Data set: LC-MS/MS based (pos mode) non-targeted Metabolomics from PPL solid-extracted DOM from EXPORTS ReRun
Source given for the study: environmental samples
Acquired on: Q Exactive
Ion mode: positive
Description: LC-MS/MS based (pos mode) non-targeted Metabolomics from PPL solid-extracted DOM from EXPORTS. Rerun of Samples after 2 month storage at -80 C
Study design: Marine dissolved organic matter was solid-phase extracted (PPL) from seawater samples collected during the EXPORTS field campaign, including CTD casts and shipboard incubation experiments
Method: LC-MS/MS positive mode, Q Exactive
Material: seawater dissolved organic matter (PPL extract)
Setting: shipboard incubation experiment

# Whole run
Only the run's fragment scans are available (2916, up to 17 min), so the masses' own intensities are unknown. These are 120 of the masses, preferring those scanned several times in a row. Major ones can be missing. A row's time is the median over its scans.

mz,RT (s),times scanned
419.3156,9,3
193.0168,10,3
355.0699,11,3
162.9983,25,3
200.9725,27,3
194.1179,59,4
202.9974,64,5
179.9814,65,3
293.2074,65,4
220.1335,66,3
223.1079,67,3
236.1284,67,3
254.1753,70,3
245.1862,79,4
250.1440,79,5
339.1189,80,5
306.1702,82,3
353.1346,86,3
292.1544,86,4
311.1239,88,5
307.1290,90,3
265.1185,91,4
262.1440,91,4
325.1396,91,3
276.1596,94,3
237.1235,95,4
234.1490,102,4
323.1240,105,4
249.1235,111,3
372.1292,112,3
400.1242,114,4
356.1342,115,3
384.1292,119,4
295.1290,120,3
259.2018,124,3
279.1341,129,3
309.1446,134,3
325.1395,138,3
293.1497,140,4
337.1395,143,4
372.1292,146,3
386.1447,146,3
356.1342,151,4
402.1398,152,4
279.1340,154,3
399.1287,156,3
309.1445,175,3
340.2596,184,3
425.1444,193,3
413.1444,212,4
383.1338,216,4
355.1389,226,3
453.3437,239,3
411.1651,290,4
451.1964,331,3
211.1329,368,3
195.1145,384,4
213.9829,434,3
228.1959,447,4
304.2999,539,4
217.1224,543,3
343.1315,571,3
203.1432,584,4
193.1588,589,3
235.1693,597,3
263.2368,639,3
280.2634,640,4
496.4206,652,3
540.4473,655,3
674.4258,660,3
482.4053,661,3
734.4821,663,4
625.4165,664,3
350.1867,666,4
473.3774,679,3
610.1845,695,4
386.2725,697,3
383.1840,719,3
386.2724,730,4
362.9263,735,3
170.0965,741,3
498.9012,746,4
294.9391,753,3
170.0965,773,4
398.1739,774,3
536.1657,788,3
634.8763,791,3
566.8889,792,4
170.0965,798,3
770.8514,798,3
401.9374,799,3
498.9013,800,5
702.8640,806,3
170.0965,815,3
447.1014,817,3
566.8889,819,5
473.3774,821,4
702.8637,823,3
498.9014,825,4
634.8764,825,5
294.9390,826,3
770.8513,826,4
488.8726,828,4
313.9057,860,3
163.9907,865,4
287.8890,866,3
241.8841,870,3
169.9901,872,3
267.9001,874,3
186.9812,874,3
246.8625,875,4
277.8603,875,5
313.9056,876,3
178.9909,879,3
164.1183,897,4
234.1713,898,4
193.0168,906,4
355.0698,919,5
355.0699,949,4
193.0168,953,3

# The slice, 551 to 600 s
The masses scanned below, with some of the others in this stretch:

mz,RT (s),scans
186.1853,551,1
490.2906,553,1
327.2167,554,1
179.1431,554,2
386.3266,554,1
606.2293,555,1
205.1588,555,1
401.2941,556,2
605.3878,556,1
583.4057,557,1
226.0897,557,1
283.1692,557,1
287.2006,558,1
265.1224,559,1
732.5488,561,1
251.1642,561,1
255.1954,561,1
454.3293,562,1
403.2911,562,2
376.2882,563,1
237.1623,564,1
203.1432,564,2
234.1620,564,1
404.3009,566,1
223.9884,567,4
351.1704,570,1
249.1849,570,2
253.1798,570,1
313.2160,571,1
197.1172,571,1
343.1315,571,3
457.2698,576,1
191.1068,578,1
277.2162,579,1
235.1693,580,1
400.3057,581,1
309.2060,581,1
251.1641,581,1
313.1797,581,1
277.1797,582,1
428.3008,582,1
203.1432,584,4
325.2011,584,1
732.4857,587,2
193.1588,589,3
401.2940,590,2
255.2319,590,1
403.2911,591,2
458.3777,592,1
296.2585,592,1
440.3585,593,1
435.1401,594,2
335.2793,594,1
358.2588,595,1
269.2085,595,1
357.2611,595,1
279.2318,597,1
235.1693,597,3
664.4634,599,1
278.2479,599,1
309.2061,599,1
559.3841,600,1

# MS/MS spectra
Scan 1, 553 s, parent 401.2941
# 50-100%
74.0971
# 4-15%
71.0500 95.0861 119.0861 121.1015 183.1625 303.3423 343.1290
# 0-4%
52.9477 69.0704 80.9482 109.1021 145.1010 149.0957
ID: Small ions: 121.1015 C9H13+, 95.0861 C7H11+, 74.0971 C4H12N+.

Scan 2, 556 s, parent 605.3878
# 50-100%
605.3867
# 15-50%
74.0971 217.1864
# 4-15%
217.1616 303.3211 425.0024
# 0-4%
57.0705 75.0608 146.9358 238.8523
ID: Small ions: 74.0971 C4H12N+, 57.0705 C4H9+.

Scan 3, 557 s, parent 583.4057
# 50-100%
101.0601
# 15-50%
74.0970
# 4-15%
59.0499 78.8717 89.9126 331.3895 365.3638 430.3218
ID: Small ions: 101.0601 C5H9O2+, 74.0970 C4H12N+.

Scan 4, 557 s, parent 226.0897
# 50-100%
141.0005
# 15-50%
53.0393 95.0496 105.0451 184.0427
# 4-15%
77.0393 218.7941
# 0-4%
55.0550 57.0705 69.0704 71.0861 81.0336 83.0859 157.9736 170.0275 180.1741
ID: Likely formula C11H15NO2S ([M+H]+, ion C11H16NO2S+). Confidence 0.90. Class: Benzene and substituted derivatives.
Peak assignments: 184.0427 = C8H10NO2S+ (C3H6 lost) | 141.0005 = C6H5O2S+ (C5H11N lost) | 95.0496 = C6H7O+ (C5H9NOS lost) | 77.0393 = C6H5+ (C5H11NO2S lost) | 53.0393 = C4H5+ (C7H11NO2S lost)
Possible structures for C11H15NO2S [M+H]+ (probability): N-pent-4-en-2-ylbenzenesulfonamide, C=CCC(C)NS(=O)(=O)c1ccccc1 (0.19) | other (0.81)

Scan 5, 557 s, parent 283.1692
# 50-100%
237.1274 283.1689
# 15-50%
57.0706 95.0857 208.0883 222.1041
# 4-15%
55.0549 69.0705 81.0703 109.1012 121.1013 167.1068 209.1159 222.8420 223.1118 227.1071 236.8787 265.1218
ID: Tentative composition C19H23O2+. Confidence 0.82.
Peak assignments: 283.1689 = C19H23O2+ precursor | 237.1274 = C17H17O+ (C2H6O lost) | 227.1071 = C15H15O2+ (C4H8 lost) | 223.1118 = C16H15O+ (C3H8O lost) | 222.1041 = C16H14O+• | 208.0883 = C15H12O+• | 167.1068 = C10H15O2+ (C9H8 lost) | 121.1013 = C9H13+ (C10H10O2 lost) | 109.1012 = C8H13+ (C11H10O2 lost) | 95.0857 = C7H11+ (C12H12O2 lost) | 81.0703 = C6H9+ | 69.0705 = C5H9+ | 57.0706 = C4H9+ | 55.0549 = C4H7+

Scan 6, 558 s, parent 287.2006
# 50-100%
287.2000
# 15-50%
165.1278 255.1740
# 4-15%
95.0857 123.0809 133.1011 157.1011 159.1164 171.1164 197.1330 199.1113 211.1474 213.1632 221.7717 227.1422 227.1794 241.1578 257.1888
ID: Composition C19H27O2+; not identified further. A better scan would help confirm this. Confidence 0.98.
Peak assignments: 287.2000 = C19H27O2+ precursor | 227.1794 = C17H23+ (C2H4O2 lost) | 197.1330 = C15H17+ (C4H10O2 lost) | 171.1164 = C13H15+ (C6H12O2 lost) | 165.1278 = C11H17O+ (C8H10O lost) | 159.1164 = C12H15+ (C7H12O2 lost) | 157.1011 = C12H13+ (C7H14O2 lost) | 133.1011 = C10H13+ (C9H14O2 lost) | 123.0809 = C8H11O+ (C11H16O lost) | 95.0857 = C7H11+ (C12H16O2 lost)

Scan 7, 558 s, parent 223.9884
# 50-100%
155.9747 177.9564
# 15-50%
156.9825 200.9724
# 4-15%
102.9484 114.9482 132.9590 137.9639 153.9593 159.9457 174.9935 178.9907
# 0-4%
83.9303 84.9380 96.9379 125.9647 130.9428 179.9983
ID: Reads as inorganic or metal-containing ion. Confidence 0.80.

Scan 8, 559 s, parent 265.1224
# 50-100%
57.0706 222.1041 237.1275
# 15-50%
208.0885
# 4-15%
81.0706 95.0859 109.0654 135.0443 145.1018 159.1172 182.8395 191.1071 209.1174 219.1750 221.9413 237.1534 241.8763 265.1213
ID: Composition C18H17O2+; not identified further. Confidence 0.99.
Peak assignments: 265.1213 = C18H17O2+ precursor | 237.1275 = C17H17O+ (CO lost) | 222.1041 = C16H14O+• | 208.0885 = C15H12O+• | 145.1018 = C11H13+ (C7H4O2 lost) | 135.0443 = C8H7O2+ (C10H10 lost) | 109.0654 = C7H9O+ (C11H8O lost) | 95.0859 = C7H11+ (C11H6O2 lost) | 81.0706 = C6H9+ (C12H8O2 lost) | 57.0706 = C4H9+

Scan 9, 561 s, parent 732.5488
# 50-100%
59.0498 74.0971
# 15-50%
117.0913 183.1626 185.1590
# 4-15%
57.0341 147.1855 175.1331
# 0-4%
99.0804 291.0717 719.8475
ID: Composition C36H78NO13+; not identified further. Confidence 0.96. Class: Organooxygen compounds.
Peak assignments: 175.1331 = C9H19O3+ | 117.0913 = C6H13O2+ | 59.0498 = C3H7O+ | 57.0341 = C3H5O+

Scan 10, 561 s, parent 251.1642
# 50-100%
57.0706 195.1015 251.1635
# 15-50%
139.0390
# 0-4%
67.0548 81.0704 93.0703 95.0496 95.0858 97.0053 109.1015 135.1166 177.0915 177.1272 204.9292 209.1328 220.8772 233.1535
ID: [M+H]+ of C15H22O3; best candidate, uncertain: 3,5-Di-Tert-Butyl-4-Hydroxybenzoic Acid, CC(C)(C)c1cc(C(=O)O)cc(C(C)(C)C)c1O. Confidence 0.70. Class: Benzene and substituted derivatives.
Peak assignments: 251.1635 = C15H23O3+ precursor | 195.1015 = C11H15O3+ (C4H8 lost) | 139.0390 = C7H7O3+ (C8H16 lost) | 57.0706 = C4H9+ (C11H14O3 lost)
Possible structures for C15H22O3 [M+H]+ (probability): 3,5-Di-Tert-Butyl-4-Hydroxybenzoic Acid, CC(C)(C)c1cc(C(=O)O)cc(C(C)(C)C)c1O (0.70) | other (0.30)

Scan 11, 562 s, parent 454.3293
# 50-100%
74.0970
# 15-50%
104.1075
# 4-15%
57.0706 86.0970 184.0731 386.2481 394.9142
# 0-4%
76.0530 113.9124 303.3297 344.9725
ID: A weak lead: LPC O-14:0, C22H48NO6P, [M+H]+. Confidence 0.60.
Peak assignments: 184.0731 = C5H15NO4P+ | 104.1075 = C5H14NO+ | 86.0970 = C5H12N+ | 74.0970 = C4H12N+ | 57.0706 = C4H9+

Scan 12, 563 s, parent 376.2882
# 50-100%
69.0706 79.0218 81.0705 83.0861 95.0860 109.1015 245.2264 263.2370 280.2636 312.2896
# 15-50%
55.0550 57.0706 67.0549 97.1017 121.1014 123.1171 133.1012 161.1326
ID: Ranked ion formulas (unconfirmed): C20H42NO3S+, score 0.54. The first would be C20H41NO3S as [M+H]+. Assuming C20H42NO3S+: assigned product ions: 280.2636 C18H34NO+, 263.2370 C18H31O+, 245.2264 C18H29+, 161.1326 C12H17+, 133.1012 C10H13+, 123.1171 C9H15+, 121.1014 C9H13+, 109.1015 C8H13+, 97.1017 C7H13+, 95.0860 C7H11+, 83.0861 C6H11+, 81.0705 C6H9+, 79.0218 C2H7OS+, 69.0706 C5H9+, 67.0549 C5H7+, 57.0706 C4H9+, 55.0550 C4H7+.

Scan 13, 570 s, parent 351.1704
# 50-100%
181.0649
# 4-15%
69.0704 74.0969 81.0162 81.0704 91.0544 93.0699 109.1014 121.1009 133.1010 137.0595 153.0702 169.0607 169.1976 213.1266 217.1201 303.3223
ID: Composition C21H23N2O3+; not identified further. Confidence 0.99.
Peak assignments: 181.0649 = C13H9O+ (C8H14N2O2 lost) | 169.0607 = C7H9N2O3+ (C14H14 lost) | 153.0702 = C12H9+ (C9H14N2O3 lost) | 137.0595 = C8H9O2+ | 133.1010 = C10H13+ | 121.1009 = C9H13+ | 109.1014 = C8H13+ | 93.0699 = C7H9+ | 91.0544 = C7H7+ | 81.0704 = C6H9+ | 74.0969 = C4H12N+ | 69.0704 = C5H9+

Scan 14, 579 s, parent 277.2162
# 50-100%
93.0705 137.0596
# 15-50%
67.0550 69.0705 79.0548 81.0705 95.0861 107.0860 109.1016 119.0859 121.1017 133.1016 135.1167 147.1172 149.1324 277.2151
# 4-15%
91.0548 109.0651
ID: Composition C18H29O2+; not identified further. Confidence 1.00. Class: Fatty Acyls.
Peak assignments: 277.2151 = C18H29O2+ precursor | 149.1324 = C11H17+ (C7H12O2 lost) | 147.1172 = C11H15+ (C7H14O2 lost) | 137.0596 = C8H9O2+ (C10H20 lost) | 135.1167 = C10H15+ (C8H14O2 lost) | 133.1016 = C10H13+ (C8H16O2 lost) | 121.1017 = C9H13+ (C9H16O2 lost) | 119.0859 = C9H11+ (C9H18O2 lost) | 109.1016 = C8H13+ (C10H16O2 lost) | 109.0651 = C7H9O+ (C11H20O lost) | 107.0860 = C8H11+ (C10H18O2 lost) | 95.0861 = C7H11+ (C11H18O2 lost) | 93.0705 = C7H9+ (C11H20O2 lost) | 91.0548 = C7H7+ (C11H22O2 lost) | 81.0705 = C6H9+ (C12H20O2 lost) | 79.0548 = C6H7+ (C12H22O2 lost) | 69.0705 = C5H9+ | 67.0550 = C5H7+

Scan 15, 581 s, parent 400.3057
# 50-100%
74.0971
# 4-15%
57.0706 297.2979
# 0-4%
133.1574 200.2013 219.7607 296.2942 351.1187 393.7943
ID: Likely formula C22H41NO5 ([M+H]+, ion C22H42NO5+). Confidence 0.71.
Peak assignments: 74.0971 = C4H12N+ | 57.0706 = C4H9+

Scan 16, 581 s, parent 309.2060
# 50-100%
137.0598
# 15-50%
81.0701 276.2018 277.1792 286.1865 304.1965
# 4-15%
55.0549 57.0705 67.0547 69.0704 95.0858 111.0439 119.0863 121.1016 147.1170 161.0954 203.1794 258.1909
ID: Likely formula C18H28O4 ([M+H]+, ion C18H29O4+). Confidence 0.87.
Peak assignments: 203.1794 = C15H23+ (C3H6O4 lost) | 147.1170 = C11H15+ (C7H14O4 lost) | 137.0598 = C8H9O2+ (C10H20O2 lost) | 121.1016 = C9H13+ (C9H16O4 lost) | 119.0863 = C9H11+ (C9H18O4 lost) | 111.0439 = C6H7O2+ (C12H22O2 lost) | 95.0858 = C7H11+ | 81.0701 = C6H9+ | 69.0704 = C5H9+ | 67.0547 = C5H7+ | 57.0705 = C4H9+ | 55.0549 = C4H7+
Possible structures for C18H28O4 [M+H]+ (probability): 5-O-Methylembelin, CCCCCCCCCCCC1=C(O)C(=O)C=C(OC)C1=O (0.32) | other (0.68)

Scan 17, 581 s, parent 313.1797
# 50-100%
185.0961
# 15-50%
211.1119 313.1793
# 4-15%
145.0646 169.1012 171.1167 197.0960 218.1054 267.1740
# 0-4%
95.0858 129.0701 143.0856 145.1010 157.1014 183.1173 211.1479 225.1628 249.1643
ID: Composition C20H25O3+; not identified further. Confidence 1.00.
Peak assignments: 313.1793 = C20H25O3+ precursor | 211.1119 = C15H15O+ (C5H10O2 lost) | 197.0960 = C14H13O+ (C6H12O2 lost) | 185.0961 = C13H13O+ (C7H12O2 lost) | 171.1167 = C13H15+ (C7H10O3 lost) | 169.1012 = C13H13+ (C7H12O3 lost) | 145.0646 = C10H9O+ (C10H16O2 lost)

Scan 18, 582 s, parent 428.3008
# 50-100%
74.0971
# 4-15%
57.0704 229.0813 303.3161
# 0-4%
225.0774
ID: Composition C23H42NO6+; not identified further. Confidence 0.91.
Peak assignments: 74.0971 = C4H12N+ | 57.0704 = C4H9+

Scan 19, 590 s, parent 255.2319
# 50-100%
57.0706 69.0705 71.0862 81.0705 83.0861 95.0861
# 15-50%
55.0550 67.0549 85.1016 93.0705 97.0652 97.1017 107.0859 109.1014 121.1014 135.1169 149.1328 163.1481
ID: Composition C16H31O2+; not identified further. Confidence 1.00. Class: Fatty Acyls.
Peak assignments: 135.1169 = C10H15+ | 121.1014 = C9H13+ | 109.1014 = C8H13+ (C8H18O2 lost) | 107.0859 = C8H11+ | 97.1017 = C7H13+ (C9H18O2 lost) | 97.0652 = C6H9O+ (C10H22O lost) | 95.0861 = C7H11+ (C9H20O2 lost) | 93.0705 = C7H9+ | 85.1016 = C6H13+ (C10H18O2 lost) | 83.0861 = C6H11+ (C10H20O2 lost) | 81.0705 = C6H9+ (C10H22O2 lost) | 71.0862 = C5H11+ (C11H20O2 lost) | 69.0705 = C5H9+ (C11H22O2 lost) | 67.0549 = C5H7+ (C11H24O2 lost) | 57.0706 = C4H9+ (C12H22O2 lost) | 55.0550 = C4H7+

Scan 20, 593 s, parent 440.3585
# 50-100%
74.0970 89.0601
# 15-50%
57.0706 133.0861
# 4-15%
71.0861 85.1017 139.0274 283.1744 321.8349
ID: Composition C22H50NO7+; not identified further. Confidence 1.00. Class: Organooxygen compounds.
Peak assignments: 133.0861 = C6H13O3+ | 89.0601 = C4H9O2+ | 85.1017 = C6H13+ | 71.0861 = C5H11+ | 57.0706 = C4H9+

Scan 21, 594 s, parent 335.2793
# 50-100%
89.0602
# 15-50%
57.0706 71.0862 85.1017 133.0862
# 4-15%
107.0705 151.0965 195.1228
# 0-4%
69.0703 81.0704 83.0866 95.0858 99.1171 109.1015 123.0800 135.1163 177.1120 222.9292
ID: [M+H]+ of C18H38O5; a weak lead is 2-[2-[2-(2-decoxyethoxy)ethoxy]ethoxy]ethanol, CCCCCCCCCCOCCOCCOCCOCCO or something close to it. Confidence 0.69. Class: Organooxygen compounds.
Peak assignments: 195.1228 = C8H19O5+ (C10H20 lost) | 151.0965 = C6H15O4+ (C12H24O lost) | 107.0705 = C4H11O3+ | 85.1017 = C6H13+ | 71.0862 = C5H11+ | 57.0706 = C4H9+

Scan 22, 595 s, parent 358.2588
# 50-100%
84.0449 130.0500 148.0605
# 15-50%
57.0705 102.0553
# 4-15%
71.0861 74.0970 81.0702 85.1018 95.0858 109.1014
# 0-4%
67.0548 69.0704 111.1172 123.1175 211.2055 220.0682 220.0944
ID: C19H35NO5, [M+H]+, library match (level 2). SMILES CCCCCCCCCCCCCC(=O)NC(CCC(=O)O)C(=O)O Branching and double-bond position are not determined by this spectrum.
Peak assignments: 211.2055 = C14H27O+ (C5H9NO4 lost) | 148.0605 = C5H10NO4+ | 130.0500 = C5H8NO3+ | 123.1175 = C9H15+ | 111.1172 = C8H15+ | 109.1014 = C8H13+ | 102.0553 = C4H8NO2+ | 95.0858 = C7H11+ | 85.1018 = C6H13+ | 84.0449 = C4H6NO+ | 81.0702 = C6H9+

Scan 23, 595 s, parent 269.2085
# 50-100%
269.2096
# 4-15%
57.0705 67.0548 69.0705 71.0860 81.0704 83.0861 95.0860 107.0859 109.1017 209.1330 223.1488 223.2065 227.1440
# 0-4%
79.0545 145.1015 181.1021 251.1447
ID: Likely formula C14H30O3 ([M+Na]+, ion C14H30NaO3+). Confidence 0.90. Class: Organooxygen compounds. Another ion of the same compound would help confirm this.
Peak assignments: 269.2096 = C14H30NaO3+ precursor | 109.1017 = C8H13+ | 107.0859 = C8H11+ | 95.0860 = C7H11+ | 83.0861 = C6H11+ | 81.0704 = C6H9+ | 79.0545 = C6H7+ | 71.0860 = C5H11+ (C9H19NaO3 lost) | 69.0705 = C5H9+ | 67.0548 = C5H7+ | 57.0705 = C4H9+

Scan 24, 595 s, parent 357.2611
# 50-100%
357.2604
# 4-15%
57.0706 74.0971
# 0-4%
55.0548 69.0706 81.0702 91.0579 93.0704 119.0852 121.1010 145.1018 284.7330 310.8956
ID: Comes out with scan 21, and the two masses fit one molecule, C18H38O5, as [M+H]+ there and [M+Na]+ here. So this ion is probably C18H38NaO5+.
Peak assignments: 357.2604 = C18H38NaO5+ precursor | 145.1018 = C11H13+ | 121.1010 = C9H13+ | 119.0852 = C9H11+ | 93.0704 = C7H9+ | 81.0702 = C6H9+ | 69.0706 = C5H9+ | 57.0706 = C4H9+ | 55.0548 = C4H7+

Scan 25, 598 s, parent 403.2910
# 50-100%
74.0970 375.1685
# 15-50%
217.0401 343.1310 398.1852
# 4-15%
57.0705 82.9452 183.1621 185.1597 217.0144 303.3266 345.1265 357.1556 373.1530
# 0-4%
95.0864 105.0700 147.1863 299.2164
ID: Small ions: 74.0970 C4H12N+, 57.0705 C4H9+.

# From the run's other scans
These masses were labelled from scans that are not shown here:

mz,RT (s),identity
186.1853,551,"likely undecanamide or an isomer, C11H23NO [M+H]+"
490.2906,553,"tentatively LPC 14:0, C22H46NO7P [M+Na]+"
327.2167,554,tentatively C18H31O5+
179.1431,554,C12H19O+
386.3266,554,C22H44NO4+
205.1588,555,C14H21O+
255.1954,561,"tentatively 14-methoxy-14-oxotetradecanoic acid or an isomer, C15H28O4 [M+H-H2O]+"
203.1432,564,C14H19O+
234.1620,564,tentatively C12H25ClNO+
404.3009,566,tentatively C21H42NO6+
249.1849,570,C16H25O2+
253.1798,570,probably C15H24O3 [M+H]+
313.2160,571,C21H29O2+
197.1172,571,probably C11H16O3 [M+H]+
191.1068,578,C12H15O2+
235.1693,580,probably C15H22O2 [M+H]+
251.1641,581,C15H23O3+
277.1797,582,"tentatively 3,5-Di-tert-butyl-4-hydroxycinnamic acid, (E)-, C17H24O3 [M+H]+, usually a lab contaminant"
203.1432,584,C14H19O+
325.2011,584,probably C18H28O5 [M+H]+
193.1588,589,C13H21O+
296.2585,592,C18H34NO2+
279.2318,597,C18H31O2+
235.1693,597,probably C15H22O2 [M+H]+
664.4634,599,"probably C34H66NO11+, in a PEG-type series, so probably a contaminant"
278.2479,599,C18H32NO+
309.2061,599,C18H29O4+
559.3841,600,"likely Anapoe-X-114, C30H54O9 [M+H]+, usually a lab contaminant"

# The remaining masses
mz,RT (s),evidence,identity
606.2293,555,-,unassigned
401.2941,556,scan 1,unassigned
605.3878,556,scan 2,unassigned
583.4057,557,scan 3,unassigned
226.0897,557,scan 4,probably C11H15NO2S [M+H]+
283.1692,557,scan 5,tentatively C19H23O2+
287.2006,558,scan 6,probably C19H27O2+
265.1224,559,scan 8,C18H17O2+
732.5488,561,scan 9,C36H78NO13+
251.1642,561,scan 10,"tentatively 3,5-Di-Tert-Butyl-4-Hydroxybenzoic Acid, C15H22O3 [M+H]+, usually a lab contaminant"
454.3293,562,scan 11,"tentatively LPC O-14:0, C22H48NO6P [M+H]+"
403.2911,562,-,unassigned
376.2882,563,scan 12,unassigned
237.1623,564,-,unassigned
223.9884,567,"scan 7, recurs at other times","probably an inorganic or metal-containing ion (perhaps background, or a peak's tail)"
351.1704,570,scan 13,C21H23N2O3+
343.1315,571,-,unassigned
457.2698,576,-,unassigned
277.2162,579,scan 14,C18H29O2+
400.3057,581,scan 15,"probably C22H41NO5 [M+H]+, in a PEG-type series, so probably a contaminant"
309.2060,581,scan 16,probably C18H28O4 [M+H]+
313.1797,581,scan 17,C20H25O3+
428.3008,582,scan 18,C23H42NO6+
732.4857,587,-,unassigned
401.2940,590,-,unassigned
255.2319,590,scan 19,C16H31O2+
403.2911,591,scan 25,unassigned
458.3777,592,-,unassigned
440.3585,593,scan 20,C22H50NO7+
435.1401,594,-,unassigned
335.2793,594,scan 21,"tentatively 2-[2-[2-(2-decoxyethoxy)ethoxy]ethoxy]ethanol or an isomer, C18H38O5 [M+H]+, usually a lab contaminant"
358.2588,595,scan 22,"putatively CCCCCCCCCCCCCC(=O)NC(CCC(=O)O)C(=O)O or an isomer, C19H35NO5 [M+H]+"
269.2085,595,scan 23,probably C14H30O3 [M+Na]+
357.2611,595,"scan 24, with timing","probably [M+Na]+ of the molecule that gives 335.2793 (C18H38O5), usually a lab contaminant"

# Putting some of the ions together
- At 594 s, 2 masses probably come from one molecule, tentatively 2-[2-[2-(2-decoxyethoxy)ethoxy]ethoxy]ethanol or an isomer (C18H38O5), usually a lab contaminant: 335.2793 [M+H]+ and 357.2611 [M+Na]+.